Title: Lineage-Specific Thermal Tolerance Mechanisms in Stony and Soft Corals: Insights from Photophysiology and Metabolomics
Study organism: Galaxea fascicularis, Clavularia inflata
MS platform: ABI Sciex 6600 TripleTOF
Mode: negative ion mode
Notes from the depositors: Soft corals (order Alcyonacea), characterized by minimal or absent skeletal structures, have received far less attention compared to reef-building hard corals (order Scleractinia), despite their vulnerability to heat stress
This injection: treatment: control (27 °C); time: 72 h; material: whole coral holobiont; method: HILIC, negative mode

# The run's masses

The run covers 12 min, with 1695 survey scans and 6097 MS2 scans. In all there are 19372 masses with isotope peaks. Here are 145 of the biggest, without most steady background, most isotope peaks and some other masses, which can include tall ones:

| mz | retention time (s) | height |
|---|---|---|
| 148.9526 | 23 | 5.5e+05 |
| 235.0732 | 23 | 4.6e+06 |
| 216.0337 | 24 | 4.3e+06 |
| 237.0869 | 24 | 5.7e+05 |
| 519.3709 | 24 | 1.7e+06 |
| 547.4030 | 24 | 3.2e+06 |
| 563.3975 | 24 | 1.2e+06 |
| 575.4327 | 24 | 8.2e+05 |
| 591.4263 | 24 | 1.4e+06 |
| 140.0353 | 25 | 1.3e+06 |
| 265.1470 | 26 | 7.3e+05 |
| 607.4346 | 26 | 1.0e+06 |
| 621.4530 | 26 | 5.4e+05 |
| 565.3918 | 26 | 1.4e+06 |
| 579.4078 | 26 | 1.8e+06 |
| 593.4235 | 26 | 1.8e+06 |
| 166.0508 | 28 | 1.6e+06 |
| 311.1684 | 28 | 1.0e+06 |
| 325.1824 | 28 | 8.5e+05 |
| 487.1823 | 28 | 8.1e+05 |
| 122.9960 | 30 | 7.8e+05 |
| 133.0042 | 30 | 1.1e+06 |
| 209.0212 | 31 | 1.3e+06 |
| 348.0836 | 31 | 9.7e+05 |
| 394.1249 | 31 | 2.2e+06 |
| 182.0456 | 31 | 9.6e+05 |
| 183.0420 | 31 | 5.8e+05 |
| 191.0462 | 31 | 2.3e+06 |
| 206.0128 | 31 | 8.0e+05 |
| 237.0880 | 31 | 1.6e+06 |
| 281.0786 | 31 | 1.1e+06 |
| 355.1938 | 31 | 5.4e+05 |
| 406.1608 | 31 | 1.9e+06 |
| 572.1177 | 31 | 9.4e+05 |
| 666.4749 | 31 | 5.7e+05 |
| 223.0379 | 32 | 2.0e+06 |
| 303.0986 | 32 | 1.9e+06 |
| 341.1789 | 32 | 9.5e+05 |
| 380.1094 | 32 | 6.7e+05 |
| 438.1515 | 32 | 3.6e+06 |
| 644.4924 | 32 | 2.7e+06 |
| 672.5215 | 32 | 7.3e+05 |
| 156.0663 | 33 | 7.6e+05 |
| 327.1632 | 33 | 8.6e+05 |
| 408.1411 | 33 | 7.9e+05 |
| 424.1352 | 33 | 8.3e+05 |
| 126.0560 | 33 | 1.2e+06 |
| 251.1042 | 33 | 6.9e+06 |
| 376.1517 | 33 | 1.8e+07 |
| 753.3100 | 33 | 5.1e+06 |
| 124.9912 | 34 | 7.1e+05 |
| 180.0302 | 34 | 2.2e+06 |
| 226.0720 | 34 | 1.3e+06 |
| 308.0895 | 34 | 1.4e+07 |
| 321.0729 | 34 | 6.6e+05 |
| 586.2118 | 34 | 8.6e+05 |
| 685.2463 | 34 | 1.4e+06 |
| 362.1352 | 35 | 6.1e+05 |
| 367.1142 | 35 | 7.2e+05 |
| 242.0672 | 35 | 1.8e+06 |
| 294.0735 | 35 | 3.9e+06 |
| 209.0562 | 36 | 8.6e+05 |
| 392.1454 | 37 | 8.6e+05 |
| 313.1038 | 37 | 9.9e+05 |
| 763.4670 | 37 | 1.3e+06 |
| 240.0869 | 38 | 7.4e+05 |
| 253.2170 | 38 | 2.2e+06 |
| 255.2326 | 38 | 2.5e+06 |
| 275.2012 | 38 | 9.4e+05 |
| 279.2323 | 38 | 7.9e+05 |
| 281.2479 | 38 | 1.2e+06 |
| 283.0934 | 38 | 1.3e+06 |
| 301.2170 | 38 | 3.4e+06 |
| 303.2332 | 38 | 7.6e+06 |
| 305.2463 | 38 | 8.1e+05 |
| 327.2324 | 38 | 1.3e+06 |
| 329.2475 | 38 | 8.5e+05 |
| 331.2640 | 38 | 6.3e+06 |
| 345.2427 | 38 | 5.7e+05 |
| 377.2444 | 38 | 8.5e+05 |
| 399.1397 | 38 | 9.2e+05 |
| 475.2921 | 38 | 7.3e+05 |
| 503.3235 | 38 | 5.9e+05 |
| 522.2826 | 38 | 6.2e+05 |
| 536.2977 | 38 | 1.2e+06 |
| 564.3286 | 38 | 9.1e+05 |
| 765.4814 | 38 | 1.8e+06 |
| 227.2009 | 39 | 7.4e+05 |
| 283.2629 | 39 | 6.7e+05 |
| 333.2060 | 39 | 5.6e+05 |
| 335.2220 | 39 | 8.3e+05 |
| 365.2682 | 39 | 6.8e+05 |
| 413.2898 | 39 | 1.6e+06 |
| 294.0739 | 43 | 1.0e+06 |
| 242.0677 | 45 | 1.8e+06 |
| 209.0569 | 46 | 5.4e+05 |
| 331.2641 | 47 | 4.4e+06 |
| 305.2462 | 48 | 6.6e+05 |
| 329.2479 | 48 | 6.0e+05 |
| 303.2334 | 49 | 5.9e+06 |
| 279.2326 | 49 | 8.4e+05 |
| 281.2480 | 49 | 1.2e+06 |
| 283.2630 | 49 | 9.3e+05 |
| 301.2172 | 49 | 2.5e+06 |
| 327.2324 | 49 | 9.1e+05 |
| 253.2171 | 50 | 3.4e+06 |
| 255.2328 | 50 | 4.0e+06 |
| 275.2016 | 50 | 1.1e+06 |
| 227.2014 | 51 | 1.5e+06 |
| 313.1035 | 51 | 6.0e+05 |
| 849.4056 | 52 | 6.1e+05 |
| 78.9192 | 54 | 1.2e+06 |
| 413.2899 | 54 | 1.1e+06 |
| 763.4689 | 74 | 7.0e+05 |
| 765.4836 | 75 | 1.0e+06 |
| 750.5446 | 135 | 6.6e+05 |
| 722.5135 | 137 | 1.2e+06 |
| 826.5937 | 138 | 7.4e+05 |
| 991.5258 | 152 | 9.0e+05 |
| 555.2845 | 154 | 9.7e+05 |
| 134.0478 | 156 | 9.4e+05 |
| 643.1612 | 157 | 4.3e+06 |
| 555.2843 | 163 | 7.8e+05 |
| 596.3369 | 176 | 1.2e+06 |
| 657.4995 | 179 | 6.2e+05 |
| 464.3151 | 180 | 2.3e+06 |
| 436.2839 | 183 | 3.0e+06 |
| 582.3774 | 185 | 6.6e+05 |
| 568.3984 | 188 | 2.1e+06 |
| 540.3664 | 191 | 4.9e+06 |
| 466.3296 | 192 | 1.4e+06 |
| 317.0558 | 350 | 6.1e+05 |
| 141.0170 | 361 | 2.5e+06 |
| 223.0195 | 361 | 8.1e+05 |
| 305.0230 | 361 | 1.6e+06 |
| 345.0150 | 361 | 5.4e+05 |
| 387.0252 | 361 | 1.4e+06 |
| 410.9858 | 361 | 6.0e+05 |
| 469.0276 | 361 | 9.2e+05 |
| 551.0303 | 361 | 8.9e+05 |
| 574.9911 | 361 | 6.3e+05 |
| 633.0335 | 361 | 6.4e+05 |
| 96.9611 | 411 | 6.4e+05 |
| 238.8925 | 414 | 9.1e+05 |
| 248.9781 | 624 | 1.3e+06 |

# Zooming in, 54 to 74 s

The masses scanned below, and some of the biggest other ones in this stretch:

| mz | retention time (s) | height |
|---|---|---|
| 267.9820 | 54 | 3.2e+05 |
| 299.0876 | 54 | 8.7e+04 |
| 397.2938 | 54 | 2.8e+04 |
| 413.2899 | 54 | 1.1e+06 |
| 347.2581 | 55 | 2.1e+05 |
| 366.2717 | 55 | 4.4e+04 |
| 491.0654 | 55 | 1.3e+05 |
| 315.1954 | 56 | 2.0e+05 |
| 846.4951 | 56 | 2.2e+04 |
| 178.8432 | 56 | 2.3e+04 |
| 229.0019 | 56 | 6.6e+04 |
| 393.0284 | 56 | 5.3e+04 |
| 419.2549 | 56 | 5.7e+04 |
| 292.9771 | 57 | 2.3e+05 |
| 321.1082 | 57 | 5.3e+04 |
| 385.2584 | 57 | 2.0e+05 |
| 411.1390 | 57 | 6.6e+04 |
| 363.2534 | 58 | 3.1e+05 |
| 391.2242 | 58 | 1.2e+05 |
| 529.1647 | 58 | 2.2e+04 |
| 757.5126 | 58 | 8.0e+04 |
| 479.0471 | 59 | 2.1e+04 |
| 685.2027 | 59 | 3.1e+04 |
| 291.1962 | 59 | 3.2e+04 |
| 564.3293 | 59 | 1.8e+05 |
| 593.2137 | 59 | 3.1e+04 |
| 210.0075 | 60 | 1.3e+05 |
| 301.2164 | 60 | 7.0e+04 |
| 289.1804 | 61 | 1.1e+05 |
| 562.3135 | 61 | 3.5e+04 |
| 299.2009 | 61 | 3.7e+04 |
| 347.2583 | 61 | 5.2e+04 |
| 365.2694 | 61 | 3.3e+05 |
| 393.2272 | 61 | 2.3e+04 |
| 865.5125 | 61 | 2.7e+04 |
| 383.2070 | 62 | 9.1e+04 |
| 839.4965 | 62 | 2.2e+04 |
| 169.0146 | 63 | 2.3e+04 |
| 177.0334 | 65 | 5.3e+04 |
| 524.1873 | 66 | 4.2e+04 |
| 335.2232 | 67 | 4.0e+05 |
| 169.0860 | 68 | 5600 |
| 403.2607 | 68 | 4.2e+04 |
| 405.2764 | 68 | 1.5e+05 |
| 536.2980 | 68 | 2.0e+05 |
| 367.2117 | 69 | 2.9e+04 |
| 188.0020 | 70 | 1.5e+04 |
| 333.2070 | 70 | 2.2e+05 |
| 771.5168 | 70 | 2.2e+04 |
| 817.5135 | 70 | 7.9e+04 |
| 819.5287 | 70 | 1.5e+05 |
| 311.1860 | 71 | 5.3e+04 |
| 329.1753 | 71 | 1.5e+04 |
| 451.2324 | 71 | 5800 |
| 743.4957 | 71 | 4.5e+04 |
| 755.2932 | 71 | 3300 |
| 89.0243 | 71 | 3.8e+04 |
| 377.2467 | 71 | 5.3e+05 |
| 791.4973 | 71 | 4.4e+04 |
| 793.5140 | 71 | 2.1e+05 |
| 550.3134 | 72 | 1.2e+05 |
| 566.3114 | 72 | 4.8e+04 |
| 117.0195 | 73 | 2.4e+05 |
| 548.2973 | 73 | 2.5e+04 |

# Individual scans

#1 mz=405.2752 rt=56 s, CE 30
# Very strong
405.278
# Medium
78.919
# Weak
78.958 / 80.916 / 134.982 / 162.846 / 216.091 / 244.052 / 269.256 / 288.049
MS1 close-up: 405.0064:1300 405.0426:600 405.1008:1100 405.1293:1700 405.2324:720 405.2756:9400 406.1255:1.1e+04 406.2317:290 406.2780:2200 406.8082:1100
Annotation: Best ion formula, uncertain: C21H42O5P-. A better scan would help confirm this.

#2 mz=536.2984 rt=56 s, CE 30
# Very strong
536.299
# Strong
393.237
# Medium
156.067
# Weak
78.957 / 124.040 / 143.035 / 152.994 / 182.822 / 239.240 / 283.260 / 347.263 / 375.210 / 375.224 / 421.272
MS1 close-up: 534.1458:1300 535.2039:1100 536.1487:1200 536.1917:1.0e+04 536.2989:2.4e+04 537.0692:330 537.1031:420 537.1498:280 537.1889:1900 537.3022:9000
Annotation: Likely formula C25H48NO9P ([M-H]-, ion C25H47NO9P-).

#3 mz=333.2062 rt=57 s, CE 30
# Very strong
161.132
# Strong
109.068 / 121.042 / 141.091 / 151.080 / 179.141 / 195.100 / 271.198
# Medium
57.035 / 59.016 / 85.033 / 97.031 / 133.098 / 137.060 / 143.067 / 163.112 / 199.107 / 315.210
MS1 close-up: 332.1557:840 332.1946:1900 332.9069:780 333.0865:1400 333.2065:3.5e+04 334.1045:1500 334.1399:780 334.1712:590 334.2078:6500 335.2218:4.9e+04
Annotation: Best ion formula, uncertain: C20H29O4-. (p = 0.87).
Peak assignments: 195.100 C11H15O3- | 163.112 C11H15O- | 161.132 C12H17- | 141.091 C8H13O2- | 137.060 C8H9O2- | 97.031 C5H5O2- | 59.016 C2H3O2- | 57.035 C3H5O-

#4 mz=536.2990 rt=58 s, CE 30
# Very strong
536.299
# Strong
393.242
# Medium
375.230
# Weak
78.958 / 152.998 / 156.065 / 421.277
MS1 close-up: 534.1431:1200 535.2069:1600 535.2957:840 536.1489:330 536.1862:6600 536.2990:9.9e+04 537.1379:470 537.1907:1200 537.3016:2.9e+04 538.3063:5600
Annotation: Likely formula C25H48NO9P ([M-H]-, ion C25H47NO9P-). (p = 0.85).
Peak assignments: 536.299 C25H47NO9P- precursor | 393.242 C19H38O6P- | 375.230 C19H36O5P- | 156.065 C7H10NO3- | 78.958 O3P-

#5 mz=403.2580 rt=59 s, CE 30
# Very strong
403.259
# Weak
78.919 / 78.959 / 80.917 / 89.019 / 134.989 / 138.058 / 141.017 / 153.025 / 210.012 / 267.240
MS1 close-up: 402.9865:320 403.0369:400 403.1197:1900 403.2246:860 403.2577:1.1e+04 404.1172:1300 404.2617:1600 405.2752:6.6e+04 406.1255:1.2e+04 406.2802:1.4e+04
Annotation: Best ion formula, uncertain: C21H40O5P-. Possibly formed in the source.

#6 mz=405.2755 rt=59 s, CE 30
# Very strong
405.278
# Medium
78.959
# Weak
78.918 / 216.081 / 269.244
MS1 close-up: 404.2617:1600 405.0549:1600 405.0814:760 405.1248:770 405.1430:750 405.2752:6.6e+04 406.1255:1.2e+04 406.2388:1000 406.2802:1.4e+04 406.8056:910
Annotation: Best ion formula, uncertain: C21H42O5P-. (p = 0.54).
Chance of each structure for C21H43O5P [M-H]-: 1-octadecoxyprop-1-enyl dihydrogen phosphate, CC=C(OCCCCCCCCCCCCCCCCCC)OP(=O)(O)O 0.26 | something else 0.74
Peak assignments: 405.278 C21H42O5P- precursor | 78.959 O3P-

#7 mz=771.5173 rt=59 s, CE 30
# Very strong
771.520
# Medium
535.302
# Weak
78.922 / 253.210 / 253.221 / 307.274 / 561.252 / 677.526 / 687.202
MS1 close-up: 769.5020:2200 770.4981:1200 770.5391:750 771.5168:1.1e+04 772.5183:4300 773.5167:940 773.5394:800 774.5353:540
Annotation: Likely formula C42H77O10P ([M-H]-, ion C42H76O10P-). (p = 0.82). Class: Glycerophospholipids. A better scan would help confirm this.
Peak assignments: 771.520 C42H76O10P- precursor | 535.302 C26H48O9P-

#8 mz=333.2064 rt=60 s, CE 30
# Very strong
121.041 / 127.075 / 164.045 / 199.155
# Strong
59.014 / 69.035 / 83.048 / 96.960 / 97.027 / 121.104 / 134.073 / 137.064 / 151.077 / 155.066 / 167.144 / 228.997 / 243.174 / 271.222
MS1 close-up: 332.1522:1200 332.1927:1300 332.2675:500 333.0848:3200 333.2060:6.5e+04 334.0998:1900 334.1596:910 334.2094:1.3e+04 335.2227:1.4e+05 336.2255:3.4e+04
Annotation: Best ion formula, uncertain: C20H29O4-. Some main peaks are unassigned, so the spectrum may be mixed.

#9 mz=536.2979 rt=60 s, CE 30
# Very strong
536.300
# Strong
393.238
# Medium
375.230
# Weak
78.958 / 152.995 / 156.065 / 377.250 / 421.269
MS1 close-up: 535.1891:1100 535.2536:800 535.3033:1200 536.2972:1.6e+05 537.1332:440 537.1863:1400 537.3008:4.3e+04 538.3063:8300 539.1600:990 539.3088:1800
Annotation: Likely formula C25H48NO9P ([M-H]-, ion C25H47NO9P-). (p = 0.85).
Peak assignments: 536.300 C25H47NO9P- precursor | 421.269 C21H42O6P- | 393.238 C19H38O6P- | 375.230 C19H36O5P- | 156.065 C7H10NO3- | 152.995 C3H6O5P- | 78.958 O3P-

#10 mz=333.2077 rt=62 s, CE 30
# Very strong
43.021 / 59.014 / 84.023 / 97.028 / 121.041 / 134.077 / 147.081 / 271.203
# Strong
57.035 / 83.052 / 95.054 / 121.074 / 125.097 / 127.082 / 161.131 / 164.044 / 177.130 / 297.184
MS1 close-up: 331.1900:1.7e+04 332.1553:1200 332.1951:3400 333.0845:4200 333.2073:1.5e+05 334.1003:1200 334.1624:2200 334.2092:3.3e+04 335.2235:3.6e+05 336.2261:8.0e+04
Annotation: Best ion formula, uncertain: C20H29O4-. (p = 0.73).
Peak assignments: 297.184 C20H25O2- (2 H2O lost) | 177.130 C12H17O- | 147.081 C10H11O- | 125.097 C8H13O- | 97.028 C5H5O2- | 83.052 C5H7O- | 59.014 C2H3O2- | 57.035 C3H5O- | 43.021 C2H3O-

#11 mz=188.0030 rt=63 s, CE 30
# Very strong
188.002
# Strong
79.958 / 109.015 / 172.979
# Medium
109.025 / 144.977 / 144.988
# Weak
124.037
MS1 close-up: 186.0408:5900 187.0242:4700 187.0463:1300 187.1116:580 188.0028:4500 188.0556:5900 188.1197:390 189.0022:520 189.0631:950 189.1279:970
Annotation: Likely formula C6H7NO4S ([M-H]-, ion C6H6NO4S-). (p = 0.98).
Chance of each structure for C6H7NO4S [M-H]-: 5-methoxypyridine-3-sulfonic acid, COc1cncc(S(=O)(=O)O)c1 0.22 | 6-methoxypyridine-3-sulfonic acid, COc1ccc(S(=O)(=O)O)cn1 0.17 | something else 0.61

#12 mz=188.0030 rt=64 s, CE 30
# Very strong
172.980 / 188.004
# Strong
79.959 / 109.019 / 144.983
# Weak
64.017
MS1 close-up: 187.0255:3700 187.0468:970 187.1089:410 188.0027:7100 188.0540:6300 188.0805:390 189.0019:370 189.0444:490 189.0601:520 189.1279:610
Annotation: Likely formula C6H7NO4S ([M-H]-, ion C6H6NO4S-). (p = 1.00).
Chance of each structure for C6H7NO4S [M-H]-: 5-methoxypyridine-3-sulfonic acid, COc1cncc(S(=O)(=O)O)c1 0.22 | 6-methoxypyridine-3-sulfonic acid, COc1ccc(S(=O)(=O)O)cn1 0.17 | something else 0.61

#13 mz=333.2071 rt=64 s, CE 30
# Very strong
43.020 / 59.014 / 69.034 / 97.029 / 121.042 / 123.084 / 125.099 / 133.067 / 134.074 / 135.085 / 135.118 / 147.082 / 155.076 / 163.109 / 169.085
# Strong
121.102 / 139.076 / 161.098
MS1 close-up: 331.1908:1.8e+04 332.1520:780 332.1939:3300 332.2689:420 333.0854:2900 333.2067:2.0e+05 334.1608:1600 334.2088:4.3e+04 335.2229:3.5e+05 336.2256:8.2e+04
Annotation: Best ion formula, uncertain: C20H29O4-. (p = 0.85).
Peak assignments: 169.085 C9H13O3- | 161.098 C11H13O- | 147.082 C10H11O- | 139.076 C8H11O2- | 135.118 C10H15- | 133.067 C9H9O- | 125.099 C8H13O- | 121.102 C9H13- | 97.029 C5H5O2- | 69.034 C4H5O- | 59.014 C2H3O2- | 43.020 C2H3O-

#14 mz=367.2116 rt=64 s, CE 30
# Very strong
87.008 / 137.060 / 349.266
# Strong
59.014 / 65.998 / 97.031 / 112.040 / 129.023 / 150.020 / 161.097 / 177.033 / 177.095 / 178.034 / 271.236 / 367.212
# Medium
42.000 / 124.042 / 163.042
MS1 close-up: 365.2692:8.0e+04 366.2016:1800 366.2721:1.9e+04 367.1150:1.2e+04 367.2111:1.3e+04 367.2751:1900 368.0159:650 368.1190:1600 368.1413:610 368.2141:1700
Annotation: The ion is C20H31O6-. A better scan would help confirm this. Some main peaks are unassigned, so the spectrum may be mixed. The spectrum may be mixed.

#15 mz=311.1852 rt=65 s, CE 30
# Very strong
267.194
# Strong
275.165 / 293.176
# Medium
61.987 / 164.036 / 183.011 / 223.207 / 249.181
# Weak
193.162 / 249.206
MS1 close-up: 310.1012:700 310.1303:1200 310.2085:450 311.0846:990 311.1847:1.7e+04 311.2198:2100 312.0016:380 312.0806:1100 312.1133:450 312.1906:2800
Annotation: Likely formula C17H28O5 ([M-H]-, ion C17H27O5-). (p = 0.97).
Chance of each structure for C17H28O5 [M-H]-: 11-(2-hydroxy-3,4-dimethyl-5-oxofuran-2-yl)undecanoic acid, CC1=C(C)C(O)(CCCCCCCCCCC(=O)O)OC1=O 0.35 | something else 0.65
Peak assignments: 293.176 C17H25O4- (H2O lost) | 275.165 C17H23O3- (2 H2O lost) | 267.194 C16H27O3- (CO2 lost) | 223.207 C15H27O- (C2O4 lost)

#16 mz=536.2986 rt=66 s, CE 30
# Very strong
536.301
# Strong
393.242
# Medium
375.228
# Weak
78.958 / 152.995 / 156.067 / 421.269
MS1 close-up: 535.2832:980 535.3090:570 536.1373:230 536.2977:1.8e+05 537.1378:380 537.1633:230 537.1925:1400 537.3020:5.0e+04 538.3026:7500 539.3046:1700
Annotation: Likely formula C25H48NO9P ([M-H]-, ion C25H47NO9P-). (p = 0.85).
Peak assignments: 536.301 C25H47NO9P- precursor | 421.269 C21H42O6P- | 393.242 C19H38O6P- | 375.228 C19H36O5P- | 152.995 C3H6O5P- | 78.958 O3P-

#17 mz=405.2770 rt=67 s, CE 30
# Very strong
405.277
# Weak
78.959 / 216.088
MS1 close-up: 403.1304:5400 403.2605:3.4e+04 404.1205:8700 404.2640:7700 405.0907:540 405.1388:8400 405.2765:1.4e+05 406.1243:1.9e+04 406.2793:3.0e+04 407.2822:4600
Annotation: Best ion formula, uncertain: C21H42O5P-. A better scan would help confirm this. (p = 0.77).
Peak assignments: 405.277 C21H42O5P- precursor | 78.959 O3P-

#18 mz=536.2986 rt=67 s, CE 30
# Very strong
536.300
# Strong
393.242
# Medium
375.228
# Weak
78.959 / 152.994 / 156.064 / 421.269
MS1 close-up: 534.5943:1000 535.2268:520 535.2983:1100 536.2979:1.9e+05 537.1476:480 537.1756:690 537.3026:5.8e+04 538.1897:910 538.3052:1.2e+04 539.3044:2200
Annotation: Likely formula C25H48NO9P ([M-H]-, ion C25H47NO9P-). (p = 0.85).
Peak assignments: 536.300 C25H47NO9P- precursor | 421.269 C21H42O6P- | 393.242 C19H38O6P- | 375.228 C19H36O5P- | 152.994 C3H6O5P- | 78.959 O3P-

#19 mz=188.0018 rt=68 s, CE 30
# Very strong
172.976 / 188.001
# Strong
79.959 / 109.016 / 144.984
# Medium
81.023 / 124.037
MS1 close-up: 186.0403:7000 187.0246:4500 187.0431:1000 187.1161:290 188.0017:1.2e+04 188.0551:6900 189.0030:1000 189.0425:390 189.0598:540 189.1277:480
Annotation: Likely formula C6H7NO4S ([M-H]-, ion C6H6NO4S-). (p = 1.00).
Chance of each structure for C6H7NO4S [M-H]-: 5-methoxypyridine-3-sulfonic acid, COc1cncc(S(=O)(=O)O)c1 0.22 | 6-methoxypyridine-3-sulfonic acid, COc1ccc(S(=O)(=O)O)cn1 0.17 | something else 0.61

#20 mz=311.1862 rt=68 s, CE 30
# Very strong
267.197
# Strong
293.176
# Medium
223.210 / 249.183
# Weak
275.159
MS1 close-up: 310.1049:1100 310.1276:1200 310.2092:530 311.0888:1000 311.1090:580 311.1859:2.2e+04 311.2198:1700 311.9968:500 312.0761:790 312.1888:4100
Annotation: Likely formula C17H28O5 ([M-H]-, ion C17H27O5-). (p = 0.98).
Chance of each structure for C17H28O5 [M-H]-: 11-(2-hydroxy-3,4-dimethyl-5-oxofuran-2-yl)undecanoic acid, CC1=C(C)C(O)(CCCCCCCCCCC(=O)O)OC1=O 0.35 | something else 0.65
Peak assignments: 293.176 C17H25O4- (H2O lost) | 267.197 C16H27O3- (CO2 lost) | 249.183 C16H25O2- (CH2O3 lost)

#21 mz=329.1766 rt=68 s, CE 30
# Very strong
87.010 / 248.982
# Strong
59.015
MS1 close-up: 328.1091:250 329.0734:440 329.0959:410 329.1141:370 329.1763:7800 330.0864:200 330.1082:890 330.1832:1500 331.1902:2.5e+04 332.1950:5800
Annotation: Best ion formula, uncertain: C20H25O4-. A better scan would help confirm this.

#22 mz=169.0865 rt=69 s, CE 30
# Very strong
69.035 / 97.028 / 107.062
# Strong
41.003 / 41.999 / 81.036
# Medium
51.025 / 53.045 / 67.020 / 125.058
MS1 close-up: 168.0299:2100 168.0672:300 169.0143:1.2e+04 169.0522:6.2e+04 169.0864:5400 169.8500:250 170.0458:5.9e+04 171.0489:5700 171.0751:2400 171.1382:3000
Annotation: Appears at about the same time as scan 13, whose fragments include this mass, so it may be a piece broken off in the ion source. Without that clue: Likely formula C9H14O3 ([M-H]-, ion C9H13O3-). (p = 0.93).
Peak assignments: 97.028 C5H5O2- (C4H8O lost) | 81.036 C5H5O- (C4H8O2 lost) | 69.035 C4H5O- | 67.020 C4H3O- | 51.025 C4H3- | 41.003 C2HO-

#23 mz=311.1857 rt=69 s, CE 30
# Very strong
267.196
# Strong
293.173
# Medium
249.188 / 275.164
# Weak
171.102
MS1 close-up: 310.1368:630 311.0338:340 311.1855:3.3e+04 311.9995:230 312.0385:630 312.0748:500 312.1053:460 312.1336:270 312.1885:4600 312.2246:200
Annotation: The ion is C17H27O5-. (p = 1.00).
Peak assignments: 293.173 C17H25O4- (H2O lost) | 275.164 C17H23O3- (2 H2O lost) | 267.196 C16H27O3- (CO2 lost) | 249.188 C16H25O2- (CH2O3 lost)

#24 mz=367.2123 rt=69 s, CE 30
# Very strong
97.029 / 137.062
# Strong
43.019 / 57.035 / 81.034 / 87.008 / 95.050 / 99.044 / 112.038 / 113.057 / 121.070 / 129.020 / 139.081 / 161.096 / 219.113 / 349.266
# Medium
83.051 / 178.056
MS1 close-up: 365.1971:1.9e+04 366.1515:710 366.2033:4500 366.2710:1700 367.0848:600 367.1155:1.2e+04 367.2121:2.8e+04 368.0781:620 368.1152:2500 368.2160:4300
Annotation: Likely formula C20H32O6 ([M-H]-, ion C20H31O6-). A better scan would help confirm this. (p = 0.86).
Peak assignments: 161.096 C11H13O- | 137.062 C8H9O2- | 129.020 C5H5O4- | 99.044 C5H7O2- | 97.029 C5H5O2- | 95.050 C6H7O- | 87.008 C3H3O3- | 83.051 C5H7O- | 81.034 C5H5O- | 57.035 C3H5O- | 43.019 C2H3O-

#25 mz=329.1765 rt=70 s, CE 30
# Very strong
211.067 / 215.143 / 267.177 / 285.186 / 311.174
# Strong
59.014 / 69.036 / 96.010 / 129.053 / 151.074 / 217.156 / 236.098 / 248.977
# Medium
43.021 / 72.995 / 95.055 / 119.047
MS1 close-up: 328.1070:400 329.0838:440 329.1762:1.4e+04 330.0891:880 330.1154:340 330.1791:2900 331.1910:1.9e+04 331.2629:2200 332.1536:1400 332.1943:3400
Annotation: Best ion formula, uncertain: C20H25O4-. (p = 0.78).
Peak assignments: 285.186 C19H25O2- (CO2 lost) | 267.177 C19H23O- (CH2O3 lost) | 215.143 C15H19O- | 151.074 C9H11O2- | 72.995 C2HO3- | 69.036 C4H5O- | 59.014 C2H3O2- | 43.021 C2H3O-

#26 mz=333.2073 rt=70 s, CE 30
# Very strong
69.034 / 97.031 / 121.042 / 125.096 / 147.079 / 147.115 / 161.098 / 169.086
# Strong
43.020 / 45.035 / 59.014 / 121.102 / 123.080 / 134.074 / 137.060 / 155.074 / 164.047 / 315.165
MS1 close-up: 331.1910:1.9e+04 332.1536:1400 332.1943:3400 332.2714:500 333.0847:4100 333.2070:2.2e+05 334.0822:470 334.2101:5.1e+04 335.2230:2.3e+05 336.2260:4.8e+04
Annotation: Best ion formula, uncertain: C20H29O4-. (p = 0.81).
Peak assignments: 169.086 C9H13O3- | 161.098 C11H13O- | 137.060 C8H9O2- | 125.096 C8H13O- | 123.080 C8H11O- | 121.102 C9H13- | 97.031 C5H5O2- | 69.034 C4H5O- | 59.014 C2H3O2- | 45.035 C2H5O- | 43.020 C2H3O-

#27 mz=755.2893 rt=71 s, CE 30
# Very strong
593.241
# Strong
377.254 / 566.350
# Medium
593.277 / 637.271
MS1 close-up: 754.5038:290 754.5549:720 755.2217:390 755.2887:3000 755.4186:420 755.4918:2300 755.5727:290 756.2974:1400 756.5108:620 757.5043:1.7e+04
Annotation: Mass differences fit C6H10O5 to 593.241. Ranked ion formulas (unconfirmed): C32H52O18P-, score 0.47; C32H51O20-, score 0.21. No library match. The spectrum may be mixed.

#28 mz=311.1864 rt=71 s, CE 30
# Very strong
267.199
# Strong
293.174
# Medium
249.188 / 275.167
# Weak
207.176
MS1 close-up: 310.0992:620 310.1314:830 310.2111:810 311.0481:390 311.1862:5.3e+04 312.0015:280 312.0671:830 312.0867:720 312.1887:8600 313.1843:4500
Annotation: The ion is C17H27O5-. (p = 1.00).
Peak assignments: 293.174 C17H25O4- (H2O lost) | 275.167 C17H23O3- (2 H2O lost) | 267.199 C16H27O3- (CO2 lost) | 249.188 C16H25O2- (CH2O3 lost)

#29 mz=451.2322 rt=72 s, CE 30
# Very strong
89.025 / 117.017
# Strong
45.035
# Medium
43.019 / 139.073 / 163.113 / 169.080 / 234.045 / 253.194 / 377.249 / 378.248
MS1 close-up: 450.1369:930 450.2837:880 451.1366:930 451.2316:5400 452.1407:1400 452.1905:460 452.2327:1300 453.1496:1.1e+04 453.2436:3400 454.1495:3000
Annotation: By mass alone: 45.035 C2H5O-, 43.019 C2H3O-. No formula scored well. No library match.

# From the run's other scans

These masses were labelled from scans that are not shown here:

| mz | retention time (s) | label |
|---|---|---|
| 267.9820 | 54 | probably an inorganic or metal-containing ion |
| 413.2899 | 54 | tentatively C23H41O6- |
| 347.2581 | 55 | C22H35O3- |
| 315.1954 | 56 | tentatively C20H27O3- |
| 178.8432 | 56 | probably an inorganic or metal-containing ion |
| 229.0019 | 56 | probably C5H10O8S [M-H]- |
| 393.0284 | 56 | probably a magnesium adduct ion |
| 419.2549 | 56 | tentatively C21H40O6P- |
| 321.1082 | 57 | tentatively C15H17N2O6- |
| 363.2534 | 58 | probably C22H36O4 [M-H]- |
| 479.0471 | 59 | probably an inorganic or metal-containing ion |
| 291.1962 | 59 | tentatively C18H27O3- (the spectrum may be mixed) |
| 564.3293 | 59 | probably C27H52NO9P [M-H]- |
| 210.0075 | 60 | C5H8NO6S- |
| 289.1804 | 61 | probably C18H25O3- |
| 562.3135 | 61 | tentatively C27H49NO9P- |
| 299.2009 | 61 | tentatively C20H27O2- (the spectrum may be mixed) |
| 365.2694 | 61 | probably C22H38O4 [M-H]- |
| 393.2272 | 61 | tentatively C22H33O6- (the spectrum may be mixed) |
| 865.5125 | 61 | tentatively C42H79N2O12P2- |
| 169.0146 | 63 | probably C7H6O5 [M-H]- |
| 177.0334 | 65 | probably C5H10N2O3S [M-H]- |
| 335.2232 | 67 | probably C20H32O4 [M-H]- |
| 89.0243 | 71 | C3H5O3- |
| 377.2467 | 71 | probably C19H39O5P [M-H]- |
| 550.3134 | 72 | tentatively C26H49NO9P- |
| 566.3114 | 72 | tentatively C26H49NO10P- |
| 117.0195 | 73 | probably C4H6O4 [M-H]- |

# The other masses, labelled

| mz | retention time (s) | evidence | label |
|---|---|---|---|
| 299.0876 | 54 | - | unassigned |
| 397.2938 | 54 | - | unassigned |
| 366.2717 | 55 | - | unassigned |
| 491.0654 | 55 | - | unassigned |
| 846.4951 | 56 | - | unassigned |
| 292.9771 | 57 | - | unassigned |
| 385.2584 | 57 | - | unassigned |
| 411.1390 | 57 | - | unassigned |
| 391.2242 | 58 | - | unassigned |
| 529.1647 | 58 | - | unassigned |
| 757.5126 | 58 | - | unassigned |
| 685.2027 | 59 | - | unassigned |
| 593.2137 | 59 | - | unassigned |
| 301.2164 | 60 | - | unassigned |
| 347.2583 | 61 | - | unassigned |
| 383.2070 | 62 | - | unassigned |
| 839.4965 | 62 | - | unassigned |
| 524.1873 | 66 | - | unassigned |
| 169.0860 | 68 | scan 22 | probably C9H14O3 [M-H]- |
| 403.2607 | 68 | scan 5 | tentatively C21H40O5P- |
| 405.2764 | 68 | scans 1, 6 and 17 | tentatively C21H42O5P- |
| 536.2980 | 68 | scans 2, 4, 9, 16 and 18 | probably C25H48NO9P [M-H]- |
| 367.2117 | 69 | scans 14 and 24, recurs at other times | probably C20H32O6 [M-H]- (perhaps background, or a peak's tail) |
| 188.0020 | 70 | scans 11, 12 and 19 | probably C6H7NO4S [M-H]- |
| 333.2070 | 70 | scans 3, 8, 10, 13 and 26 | tentatively C20H29O4- |
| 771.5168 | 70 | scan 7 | probably C42H77O10P [M-H]- |
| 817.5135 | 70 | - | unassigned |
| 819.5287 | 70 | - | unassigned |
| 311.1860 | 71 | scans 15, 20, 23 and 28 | probably C17H28O5 [M-H]- |
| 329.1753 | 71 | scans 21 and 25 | tentatively C20H25O4- |
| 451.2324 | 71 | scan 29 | unassigned |
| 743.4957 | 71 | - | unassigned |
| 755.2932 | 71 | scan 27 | unassigned |
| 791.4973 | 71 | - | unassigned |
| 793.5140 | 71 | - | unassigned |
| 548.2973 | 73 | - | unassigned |